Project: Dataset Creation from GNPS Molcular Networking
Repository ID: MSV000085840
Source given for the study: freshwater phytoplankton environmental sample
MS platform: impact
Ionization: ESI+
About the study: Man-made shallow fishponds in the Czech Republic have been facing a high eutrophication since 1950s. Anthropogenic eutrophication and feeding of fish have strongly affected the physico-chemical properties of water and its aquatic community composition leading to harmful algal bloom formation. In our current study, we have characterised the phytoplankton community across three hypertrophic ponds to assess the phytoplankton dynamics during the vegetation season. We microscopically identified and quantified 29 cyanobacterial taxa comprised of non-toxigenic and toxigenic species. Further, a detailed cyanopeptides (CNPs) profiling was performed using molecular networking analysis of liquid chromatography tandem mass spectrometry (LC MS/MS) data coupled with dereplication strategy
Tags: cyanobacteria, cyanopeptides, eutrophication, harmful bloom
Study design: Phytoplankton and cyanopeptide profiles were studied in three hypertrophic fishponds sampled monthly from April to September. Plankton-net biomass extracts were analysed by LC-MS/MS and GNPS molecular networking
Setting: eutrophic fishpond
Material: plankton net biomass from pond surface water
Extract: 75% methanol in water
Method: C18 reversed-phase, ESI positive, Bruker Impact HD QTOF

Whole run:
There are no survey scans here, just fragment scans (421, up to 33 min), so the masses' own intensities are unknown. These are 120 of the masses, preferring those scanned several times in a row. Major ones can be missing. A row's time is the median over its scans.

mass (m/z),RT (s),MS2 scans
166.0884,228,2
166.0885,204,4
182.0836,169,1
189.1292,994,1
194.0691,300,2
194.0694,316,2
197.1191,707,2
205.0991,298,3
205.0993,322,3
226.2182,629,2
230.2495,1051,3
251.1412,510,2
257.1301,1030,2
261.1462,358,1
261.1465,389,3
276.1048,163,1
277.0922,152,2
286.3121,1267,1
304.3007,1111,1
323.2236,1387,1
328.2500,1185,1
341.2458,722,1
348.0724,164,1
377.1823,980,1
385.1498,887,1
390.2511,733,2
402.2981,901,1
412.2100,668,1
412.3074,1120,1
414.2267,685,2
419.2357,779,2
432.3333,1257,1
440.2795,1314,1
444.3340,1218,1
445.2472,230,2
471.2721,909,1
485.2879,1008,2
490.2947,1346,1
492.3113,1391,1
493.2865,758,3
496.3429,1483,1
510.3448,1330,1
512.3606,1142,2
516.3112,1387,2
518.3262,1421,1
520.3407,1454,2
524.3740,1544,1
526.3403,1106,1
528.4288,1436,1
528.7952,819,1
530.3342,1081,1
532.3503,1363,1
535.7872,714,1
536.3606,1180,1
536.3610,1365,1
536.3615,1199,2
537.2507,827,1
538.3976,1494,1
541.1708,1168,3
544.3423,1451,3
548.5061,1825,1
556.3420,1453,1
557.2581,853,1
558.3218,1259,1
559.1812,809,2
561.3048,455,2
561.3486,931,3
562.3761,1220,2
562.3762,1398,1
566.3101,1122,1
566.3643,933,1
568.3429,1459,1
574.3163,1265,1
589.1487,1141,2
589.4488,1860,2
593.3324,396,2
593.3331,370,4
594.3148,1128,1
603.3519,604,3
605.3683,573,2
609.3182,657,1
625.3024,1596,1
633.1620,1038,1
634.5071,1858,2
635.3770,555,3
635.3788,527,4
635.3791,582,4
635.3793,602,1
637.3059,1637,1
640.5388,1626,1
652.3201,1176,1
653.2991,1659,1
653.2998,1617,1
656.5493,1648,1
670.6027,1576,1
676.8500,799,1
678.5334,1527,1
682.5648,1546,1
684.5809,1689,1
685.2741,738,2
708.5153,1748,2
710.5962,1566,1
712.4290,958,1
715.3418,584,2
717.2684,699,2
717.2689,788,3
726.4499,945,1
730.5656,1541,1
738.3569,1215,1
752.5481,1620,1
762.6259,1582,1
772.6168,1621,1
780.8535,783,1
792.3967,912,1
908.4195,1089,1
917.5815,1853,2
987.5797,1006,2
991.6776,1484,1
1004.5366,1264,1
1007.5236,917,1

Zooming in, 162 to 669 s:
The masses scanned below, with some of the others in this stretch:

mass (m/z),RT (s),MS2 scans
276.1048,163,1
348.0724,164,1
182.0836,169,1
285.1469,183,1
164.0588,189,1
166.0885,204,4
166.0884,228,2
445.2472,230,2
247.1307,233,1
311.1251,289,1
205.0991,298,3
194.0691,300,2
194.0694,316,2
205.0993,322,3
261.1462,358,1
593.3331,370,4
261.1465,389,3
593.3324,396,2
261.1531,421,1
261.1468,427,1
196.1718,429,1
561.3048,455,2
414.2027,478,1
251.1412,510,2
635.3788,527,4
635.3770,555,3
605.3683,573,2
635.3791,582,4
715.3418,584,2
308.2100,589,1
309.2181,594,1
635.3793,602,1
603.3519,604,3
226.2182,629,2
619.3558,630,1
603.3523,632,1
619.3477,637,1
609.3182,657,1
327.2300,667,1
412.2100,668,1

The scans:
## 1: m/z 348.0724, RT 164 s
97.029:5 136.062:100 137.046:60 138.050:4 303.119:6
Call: Likely adenosine 5'-monophosphate, Nc1ncnc2c1ncn2C1OC(COP(=O)(O)O)C(O)C1O or a close isomer (C10H14N5O7P, [M+H]+). Confidence 0.84.
Ranked candidates for C10H14N5O7P [M+H]+: 0.39 adenosine 5'-monophosphate, Nc1ncnc2c1ncn2C1OC(COP(=O)(O)O)C(O)C1O; 0.18 2'-Adenylic acid, Nc1ncnc2c1ncn2C1OC(CO)C(O)C1OP(=O)(O)O; 0.14 3'-AMP, Nc1ncnc2c1ncn2C1OC(CO)C(OP(=O)(O)O)C1O; 0.07 N=c1ncn(C2OC(COP(=O)(O)O)C(O)C2O)c2nc[nH]c12; 0.04 Alpha-adenosine monophosphate, Nc1ncnc2ncn(C3OC(COP(=O)(O)O)C(O)C3O)c12; 0.18 none of these
Fragment ions: 137.046 = C5H5N4O+; 136.062 = C5H6N5+; 97.029 = C5H5O2+

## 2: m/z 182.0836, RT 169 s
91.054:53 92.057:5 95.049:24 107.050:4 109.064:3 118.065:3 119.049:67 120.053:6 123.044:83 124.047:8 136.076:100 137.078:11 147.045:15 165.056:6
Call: Losses from the precursor: H2O + NH3 to 147.045. Formula: undetermined. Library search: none.

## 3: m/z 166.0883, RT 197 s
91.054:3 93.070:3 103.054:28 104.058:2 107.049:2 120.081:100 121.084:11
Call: Phenylalanine, NC(Cc1ccccc1)C(=O)O; C9H11NO2, [M+H]+. No standard was run. Confidence 0.94. Likely class: Carboxylic acids and derivatives.
Ranked candidates for C9H11NO2 [M+H]+: 0.94 Phenylalanine, NC(Cc1ccccc1)C(=O)O; 0.06 none of these
Fragment ions: 120.081 = C8H10N+ phenylalanine immonium; 103.054 = C8H7+ (CH5NO2 lost)

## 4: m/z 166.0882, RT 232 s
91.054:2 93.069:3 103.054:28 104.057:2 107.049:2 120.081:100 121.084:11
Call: Phenylalanine, NC(Cc1ccccc1)C(=O)O; C9H11NO2, [M+H]+. No standard was run. Confidence 0.94. Likely class: Carboxylic acids and derivatives.
Ranked candidates for C9H11NO2 [M+H]+: 0.94 Phenylalanine, NC(Cc1ccccc1)C(=O)O; 0.06 none of these
Fragment ions: 120.081 = C8H10N+ phenylalanine immonium; 103.054 = C8H7+ (CH5NO2 lost)

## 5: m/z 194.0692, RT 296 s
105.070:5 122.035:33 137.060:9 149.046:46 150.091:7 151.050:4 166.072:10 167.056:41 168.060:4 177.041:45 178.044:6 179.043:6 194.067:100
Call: C7H8N5O2+; most likely C7H7N5O2 as [M+H]+. No structure assigned. Confidence 0.96. Likely class: Pteridines and derivatives.
Fragment ions: 194.067 = C7H8N5O2+ precursor; 177.041 = C7H5N4O2+ (NH3 lost); 167.056 = C6H7N4O2+ (HCN lost); 166.072 = C6H8N5O+ (CO lost); 149.046 = C6H5N4O+ (CH3NO lost); 122.035 = C5H4N3O+ (C2H4N2O lost)

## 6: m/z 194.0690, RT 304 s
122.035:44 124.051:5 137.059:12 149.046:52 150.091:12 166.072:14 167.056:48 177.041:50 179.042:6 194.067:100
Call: C7H8N5O2+; most likely C7H7N5O2 as [M+H]+. No structure assigned. Confidence 0.97. Likely class: Pteridines and derivatives.
Fragment ions: 194.067 = C7H8N5O2+ precursor; 177.041 = C7H5N4O2+ (NH3 lost); 167.056 = C6H7N4O2+ (HCN lost); 166.072 = C6H8N5O+ (CO lost); 149.046 = C6H5N4O+ (CH3NO lost); 137.059 = C6H7N3O+•; 124.051 = C5H6N3O+ (C2H2N2O lost); 122.035 = C5H4N3O+ (C2H4N2O lost)

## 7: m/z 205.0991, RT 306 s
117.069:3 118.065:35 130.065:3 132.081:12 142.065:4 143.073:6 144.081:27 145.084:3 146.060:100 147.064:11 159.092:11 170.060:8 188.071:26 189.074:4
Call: [M+H]+ of Tryptophan (C11H12N2O2); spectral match. [nH]1cc(CC(N)C(=O)O)c2ccccc12. Compound class: Organoheterocyclic compounds > Indoles and derivatives.
Fragment ions: 188.071 = C11H10NO2+ (NH3 lost); 170.060 = C11H8NO+ (H2O + NH3 lost); 159.092 = C10H11N2+ tryptophan immonium; 146.060 = C9H8NO+ (C2H5NO lost); 144.081 = C10H10N+ (CH3NO2 lost); 142.065 = C10H8N+ (CH5NO2 lost); 132.081 = C9H10N+ (piece *Cc1c[nH]c2ccccc12); 130.065 = C9H8N+ indolylmethyl (quinolinium); 118.065 = C8H8N+ (piece *c1c[nH]c2ccccc12); 117.069 = C9H9+ (C2H4N2O2 lost)

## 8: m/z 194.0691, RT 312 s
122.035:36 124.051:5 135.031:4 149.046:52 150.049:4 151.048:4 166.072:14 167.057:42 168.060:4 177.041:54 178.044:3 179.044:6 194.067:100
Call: C7H8N5O2+; most likely C7H7N5O2 as [M+H]+. No structure assigned. Confidence 0.97. Likely class: Pteridines and derivatives.
Fragment ions: 194.067 = C7H8N5O2+ precursor; 177.041 = C7H5N4O2+ (NH3 lost); 167.057 = C6H7N4O2+ (HCN lost); 166.072 = C6H8N5O+ (CO lost); 149.046 = C6H5N4O+ (CH3NO lost); 135.031 = C5H3N4O+ (C2H5NO lost); 124.051 = C5H6N3O+ (C2H2N2O lost); 122.035 = C5H4N3O+ (C2H4N2O lost)

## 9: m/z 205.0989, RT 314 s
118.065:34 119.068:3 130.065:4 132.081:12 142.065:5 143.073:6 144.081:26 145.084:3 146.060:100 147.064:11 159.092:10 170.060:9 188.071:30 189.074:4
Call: Tryptophan, C11H12N2O2, [M+H]+, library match (level 2). SMILES NC(Cc1c[nH]c2ccccc12)C(=O)O. Class: Indoles and derivatives.
Fragment ions: 188.071 = C11H10NO2+ (NH3 lost); 170.060 = C11H8NO+ (H2O + NH3 lost); 159.092 = C10H11N2+ tryptophan immonium; 146.060 = C9H8NO+ (C2H5NO lost); 144.081 = C10H10N+ (CH3NO2 lost); 142.065 = C10H8N+ (CH5NO2 lost); 132.081 = C9H10N+ (piece *Cc1c[nH]c2ccccc12); 130.065 = C9H8N+ indolylmethyl (quinolinium); 118.065 = C8H8N+ (piece *c1c[nH]c2ccccc12)

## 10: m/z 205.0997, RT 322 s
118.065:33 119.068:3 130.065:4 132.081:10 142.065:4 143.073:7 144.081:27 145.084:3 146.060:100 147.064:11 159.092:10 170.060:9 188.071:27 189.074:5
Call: Likely Tryptophan, NC(Cc1c[nH]c2ccccc12)C(=O)O (C11H12N2O2, [M+H]+). Confidence 0.82. Likely class: Indoles and derivatives.
Ranked candidates for C11H12N2O2 [M+H]+: 0.82 Tryptophan, NC(Cc1c[nH]c2ccccc12)C(=O)O; 0.18 none of these
Fragment ions: 188.071 = C11H10NO2+ (NH3 lost); 170.060 = C11H8NO+ (H2O + NH3 lost); 159.092 = C10H11N2+ tryptophan immonium; 146.060 = C9H8NO+ (C2H5NO lost); 144.081 = C10H10N+ (CH3NO2 lost); 142.065 = C10H8N+ (CH5NO2 lost); 132.081 = C9H10N+ (piece *Cc1c[nH]c2ccccc12); 118.065 = C8H8N+ (piece *c1c[nH]c2ccccc12)

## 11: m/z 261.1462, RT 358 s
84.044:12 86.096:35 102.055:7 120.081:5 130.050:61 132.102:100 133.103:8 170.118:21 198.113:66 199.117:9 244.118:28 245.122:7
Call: Tentatively gamma-Glutamylleucine, CC(C)CC(NC(=O)CCC(N)C(=O)O)C(=O)O or a related isomer (C11H20N2O5, [M+H]+). Confidence 0.55. Likely class: Carboxylic acids and derivatives.
Fragment ions: 244.118 = C11H18NO5+ (NH3 lost); 198.113 = C10H16NO3+ (CH5NO2 lost); 170.118 = C9H16NO2+ (C2H5NO3 lost); 132.102 = C6H14NO2+ (C5H7NO3 lost); 130.050 = C5H8NO3+ (C6H13NO2 lost); 120.081 = C8H10N+; 102.055 = C4H8NO2+ (C7H13NO3 lost); 86.096 = C5H12N+ (C6H9NO5 lost); 84.044 = C4H6NO+ (C7H15NO4 lost)

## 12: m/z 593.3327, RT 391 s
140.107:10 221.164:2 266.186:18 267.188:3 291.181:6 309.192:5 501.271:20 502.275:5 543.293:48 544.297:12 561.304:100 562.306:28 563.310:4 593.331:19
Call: Tentative composition C28H45N6O8+. Confidence 0.72. Likely class: Carboxylic acids and derivatives.
Fragment ions: 593.331 = C28H45N6O8+ precursor; 561.304 = C27H41N6O7+ (CH4O lost); 543.293 = C27H39N6O6+; 501.271 = C26H37N4O6+ (C2H8N2O2 lost); 266.186 = C14H24N3O2+; 140.107 = C8H14NO+

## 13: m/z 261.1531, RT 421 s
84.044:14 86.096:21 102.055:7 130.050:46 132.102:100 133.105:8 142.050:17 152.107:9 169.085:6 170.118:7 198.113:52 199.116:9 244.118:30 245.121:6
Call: Formula: undetermined. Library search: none.

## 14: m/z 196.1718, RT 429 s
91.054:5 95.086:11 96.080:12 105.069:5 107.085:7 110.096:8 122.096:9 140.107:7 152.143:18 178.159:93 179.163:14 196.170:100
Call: Losses from the precursor: H2O to 178.159. By mass alone: 140.107 C8H14NO+, 95.086 C7H11+. Formula: undetermined. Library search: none.

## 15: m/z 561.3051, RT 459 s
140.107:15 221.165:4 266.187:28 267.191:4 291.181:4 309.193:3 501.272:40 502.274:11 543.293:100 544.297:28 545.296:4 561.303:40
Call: C27H41N6O7+; most likely C27H40N6O7 as [M+H]+. No structure assigned. Confidence 0.97. Likely class: Carboxylic acids and derivatives.
Fragment ions: 561.303 = C27H41N6O7+ precursor; 543.293 = C27H39N6O6+ (H2O lost); 501.272 = C26H37N4O6+ (CH4N2O lost); 266.187 = C14H24N3O2+; 140.107 = C8H14NO+

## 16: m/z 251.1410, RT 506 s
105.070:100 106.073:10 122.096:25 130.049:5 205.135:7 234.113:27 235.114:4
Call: C13H19N2O3+; most likely C13H18N2O3 as [M+H]+. No structure assigned. Confidence 0.98. Likely class: Carboxylic acids and derivatives.
Ranked candidates for C13H18N2O3 [M+H]+: 0.23 2-amino-5-oxo-5-(2-phenylethylamino)pentanoic acid, NC(CCC(=O)NCCc1ccccc1)C(=O)O (in silico); 0.77 none of these
Fragment ions: 234.113 = C13H16NO3+ (NH3 lost); 205.135 = C12H17N2O+ (CH2O2 lost); 130.049 = C5H8NO3+ (C8H11N lost); 122.096 = C8H12N+ (C5H7NO3 lost); 105.070 = C8H9+ (C5H10N2O3 lost)

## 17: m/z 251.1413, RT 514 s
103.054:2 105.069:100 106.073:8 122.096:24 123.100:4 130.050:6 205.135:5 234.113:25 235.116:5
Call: C13H19N2O3+; most likely C13H18N2O3 as [M+H]+. No structure assigned. Confidence 0.97. Likely class: Carboxylic acids and derivatives.
Ranked candidates for C13H18N2O3 [M+H]+: 0.23 2-amino-5-oxo-5-(2-phenylethylamino)pentanoic acid, NC(CCC(=O)NCCc1ccccc1)C(=O)O (in silico); 0.77 none of these
Fragment ions: 234.113 = C13H16NO3+ (NH3 lost); 205.135 = C12H17N2O+ (CH2O2 lost); 130.050 = C5H8NO3+ (C8H11N lost); 122.096 = C8H12N+ (C5H7NO3 lost); 105.069 = C8H9+ (C5H10N2O3 lost)

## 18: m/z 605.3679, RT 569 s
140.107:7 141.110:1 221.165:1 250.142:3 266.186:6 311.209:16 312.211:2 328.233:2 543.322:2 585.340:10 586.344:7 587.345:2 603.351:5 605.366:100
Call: C30H49N6O7+; most likely C30H48N6O7 as [M+H]+. No structure assigned. Confidence 0.97. Likely class: Carboxylic acids and derivatives.
Ranked candidates for C30H48N6O7 [M+H]+: 0.45 Aeruginosin 298A, CC(C)CC(NC(=O)C(O)Cc1ccc(O)cc1)C(=O)N1C(C(=O)NC(CO)CCCNC(=N)N)CC2CCC(O)CC21; 0.18 Aeruginosin BH604, CCC(C)C(NC(=O)C(O)Cc1ccc(O)cc1)C(=O)N1C(C(=O)NC(CO)CCCN=C(N)N)CC2CCC(O)CC21; 0.37 none of these
Fragment ions: 605.366 = C30H49N6O7+ precursor; 328.233 = C15H30N5O3+; 311.209 = C15H27N4O3+; 266.186 = C14H24N3O2+; 221.165 = C13H21N2O+; 140.107 = C8H14NO+

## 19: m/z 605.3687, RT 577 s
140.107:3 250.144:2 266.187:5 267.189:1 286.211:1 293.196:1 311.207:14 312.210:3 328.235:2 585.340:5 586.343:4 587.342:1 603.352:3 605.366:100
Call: C30H49N6O7+; most likely C30H48N6O7 as [M+H]+. No structure assigned. Confidence 0.97. Likely class: Carboxylic acids and derivatives.
Ranked candidates for C30H48N6O7 [M+H]+: 0.45 Aeruginosin 298A, CC(C)CC(NC(=O)C(O)Cc1ccc(O)cc1)C(=O)N1C(C(=O)NC(CO)CCCNC(=N)N)CC2CCC(O)CC21; 0.18 Aeruginosin BH604, CCC(C)C(NC(=O)C(O)Cc1ccc(O)cc1)C(=O)N1C(C(=O)NC(CO)CCCN=C(N)N)CC2CCC(O)CC21; 0.37 none of these
Fragment ions: 605.366 = C30H49N6O7+ precursor; 328.235 = C15H30N5O3+; 293.196 = C14H29O6+; 266.187 = C14H24N3O2+; 250.144 = C14H20NO3+; 140.107 = C8H14NO+

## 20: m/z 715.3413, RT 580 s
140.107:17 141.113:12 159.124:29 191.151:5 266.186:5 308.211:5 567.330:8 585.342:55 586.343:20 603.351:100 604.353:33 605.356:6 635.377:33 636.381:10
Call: By mass alone: 159.124 C6H15N4O+, 141.113 C6H13N4+, 140.107 C8H14NO+. Ranked ion formulas (unconfirmed): C40H51N4O4S2+, score 0.10. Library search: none.

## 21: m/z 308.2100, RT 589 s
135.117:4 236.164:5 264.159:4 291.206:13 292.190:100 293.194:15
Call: Formula: undetermined. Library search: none.

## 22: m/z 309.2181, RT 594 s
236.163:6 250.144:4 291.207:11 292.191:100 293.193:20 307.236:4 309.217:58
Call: Tentative composition C17H29N2O3+. Confidence 0.75.
Fragment ions: 309.217 = C17H29N2O3+ precursor; 292.191 = C17H26NO3+ (NH3 lost); 291.207 = C17H27N2O2+ (H2O lost); 250.144 = C14H20NO3+ (C3H9N lost); 236.163 = C14H22NO2+ (C3H7NO lost)

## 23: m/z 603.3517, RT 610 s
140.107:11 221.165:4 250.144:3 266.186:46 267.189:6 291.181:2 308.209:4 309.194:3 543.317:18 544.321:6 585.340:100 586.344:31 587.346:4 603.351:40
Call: Losses from the precursor: H2O to 585.340. By mass alone: 140.107 C8H14NO+. Formula: undetermined. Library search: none.

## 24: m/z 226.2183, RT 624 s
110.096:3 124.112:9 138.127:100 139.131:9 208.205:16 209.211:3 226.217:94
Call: The ion is C14H28NO+. Confidence 1.00.
Fragment ions: 226.217 = C14H28NO+ precursor; 208.205 = C14H26N+ (H2O lost); 138.127 = C9H16N+ (C5H12O lost); 124.112 = C8H14N+ (C6H14O lost)

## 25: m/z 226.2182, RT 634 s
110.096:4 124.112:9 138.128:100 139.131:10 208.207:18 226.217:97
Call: The ion is C14H28NO+. Confidence 1.00.
Fragment ions: 226.217 = C14H28NO+ precursor; 208.207 = C14H26N+ (H2O lost); 138.128 = C9H16N+ (C5H12O lost); 124.112 = C8H14N+ (C6H14O lost)

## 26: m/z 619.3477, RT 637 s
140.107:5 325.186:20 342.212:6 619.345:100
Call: C30H47N6O8+; most likely C30H46N6O8 as [M+H]+. No structure assigned. Confidence 0.81.
Ranked candidates for C30H46N6O8 [M+H]+: 0.47 CC(C)CC(NC(=O)C(O)Cc1ccc(O)cc1)C(=O)N1C(C(=O)NC(CCCN=C(N)N)C(=O)O)CC2CCC(O)CC21; 0.53 none of these
Fragment ions: 619.345 = C30H47N6O8+ precursor; 342.212 = C14H32NO8+; 140.107 = C8H14NO+

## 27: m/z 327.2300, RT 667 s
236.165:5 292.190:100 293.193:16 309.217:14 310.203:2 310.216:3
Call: Level 4: C17H30N2O4 | [M+H]+.
Fragment ions: 309.217 = C17H29N2O3+ (H2O lost); 292.190 = C17H26NO3+ (H2O + NH3 lost); 236.165 = C14H22NO2+ (C3H9NO2 lost)

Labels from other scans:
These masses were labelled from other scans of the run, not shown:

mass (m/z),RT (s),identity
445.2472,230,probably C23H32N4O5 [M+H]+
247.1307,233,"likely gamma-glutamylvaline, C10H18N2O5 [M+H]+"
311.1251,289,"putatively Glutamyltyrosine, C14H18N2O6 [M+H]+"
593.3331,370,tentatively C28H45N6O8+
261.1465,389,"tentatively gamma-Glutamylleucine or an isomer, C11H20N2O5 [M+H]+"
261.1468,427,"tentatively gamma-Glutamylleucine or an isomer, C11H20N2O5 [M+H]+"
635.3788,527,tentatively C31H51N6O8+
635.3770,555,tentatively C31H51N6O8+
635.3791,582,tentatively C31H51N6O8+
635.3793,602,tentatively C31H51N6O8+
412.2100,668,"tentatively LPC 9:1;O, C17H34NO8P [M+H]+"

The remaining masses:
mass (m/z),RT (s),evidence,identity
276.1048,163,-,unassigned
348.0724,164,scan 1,"likely adenosine 5'-monophosphate or an isomer, C10H14N5O7P [M+H]+"
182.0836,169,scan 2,unassigned
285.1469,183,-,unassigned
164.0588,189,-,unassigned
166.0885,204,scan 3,"Phenylalanine, C9H11NO2 [M+H]+"
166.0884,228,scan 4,"Phenylalanine, C9H11NO2 [M+H]+"
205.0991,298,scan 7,"putatively Tryptophan, C11H12N2O2 [M+H]+"
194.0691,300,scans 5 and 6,probably C7H7N5O2 [M+H]+
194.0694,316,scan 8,probably C7H7N5O2 [M+H]+
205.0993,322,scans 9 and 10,"putatively Tryptophan, C11H12N2O2 [M+H]+"
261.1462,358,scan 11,"tentatively gamma-Glutamylleucine or an isomer, C11H20N2O5 [M+H]+"
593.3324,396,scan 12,tentatively C28H45N6O8+
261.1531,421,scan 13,unassigned
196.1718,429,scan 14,unassigned
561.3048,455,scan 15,probably C27H40N6O7 [M+H]+
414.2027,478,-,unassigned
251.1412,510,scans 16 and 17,probably C13H18N2O3 [M+H]+
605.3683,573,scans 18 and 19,probably C30H48N6O7 [M+H]+
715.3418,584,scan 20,unassigned
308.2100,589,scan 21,unassigned
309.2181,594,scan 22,tentatively C17H29N2O3+
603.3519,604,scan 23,unassigned
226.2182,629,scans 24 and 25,C14H28NO+
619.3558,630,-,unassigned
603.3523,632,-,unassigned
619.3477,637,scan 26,probably C30H46N6O8 [M+H]+
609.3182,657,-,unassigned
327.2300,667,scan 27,probably C17H30N2O4 [M+H]+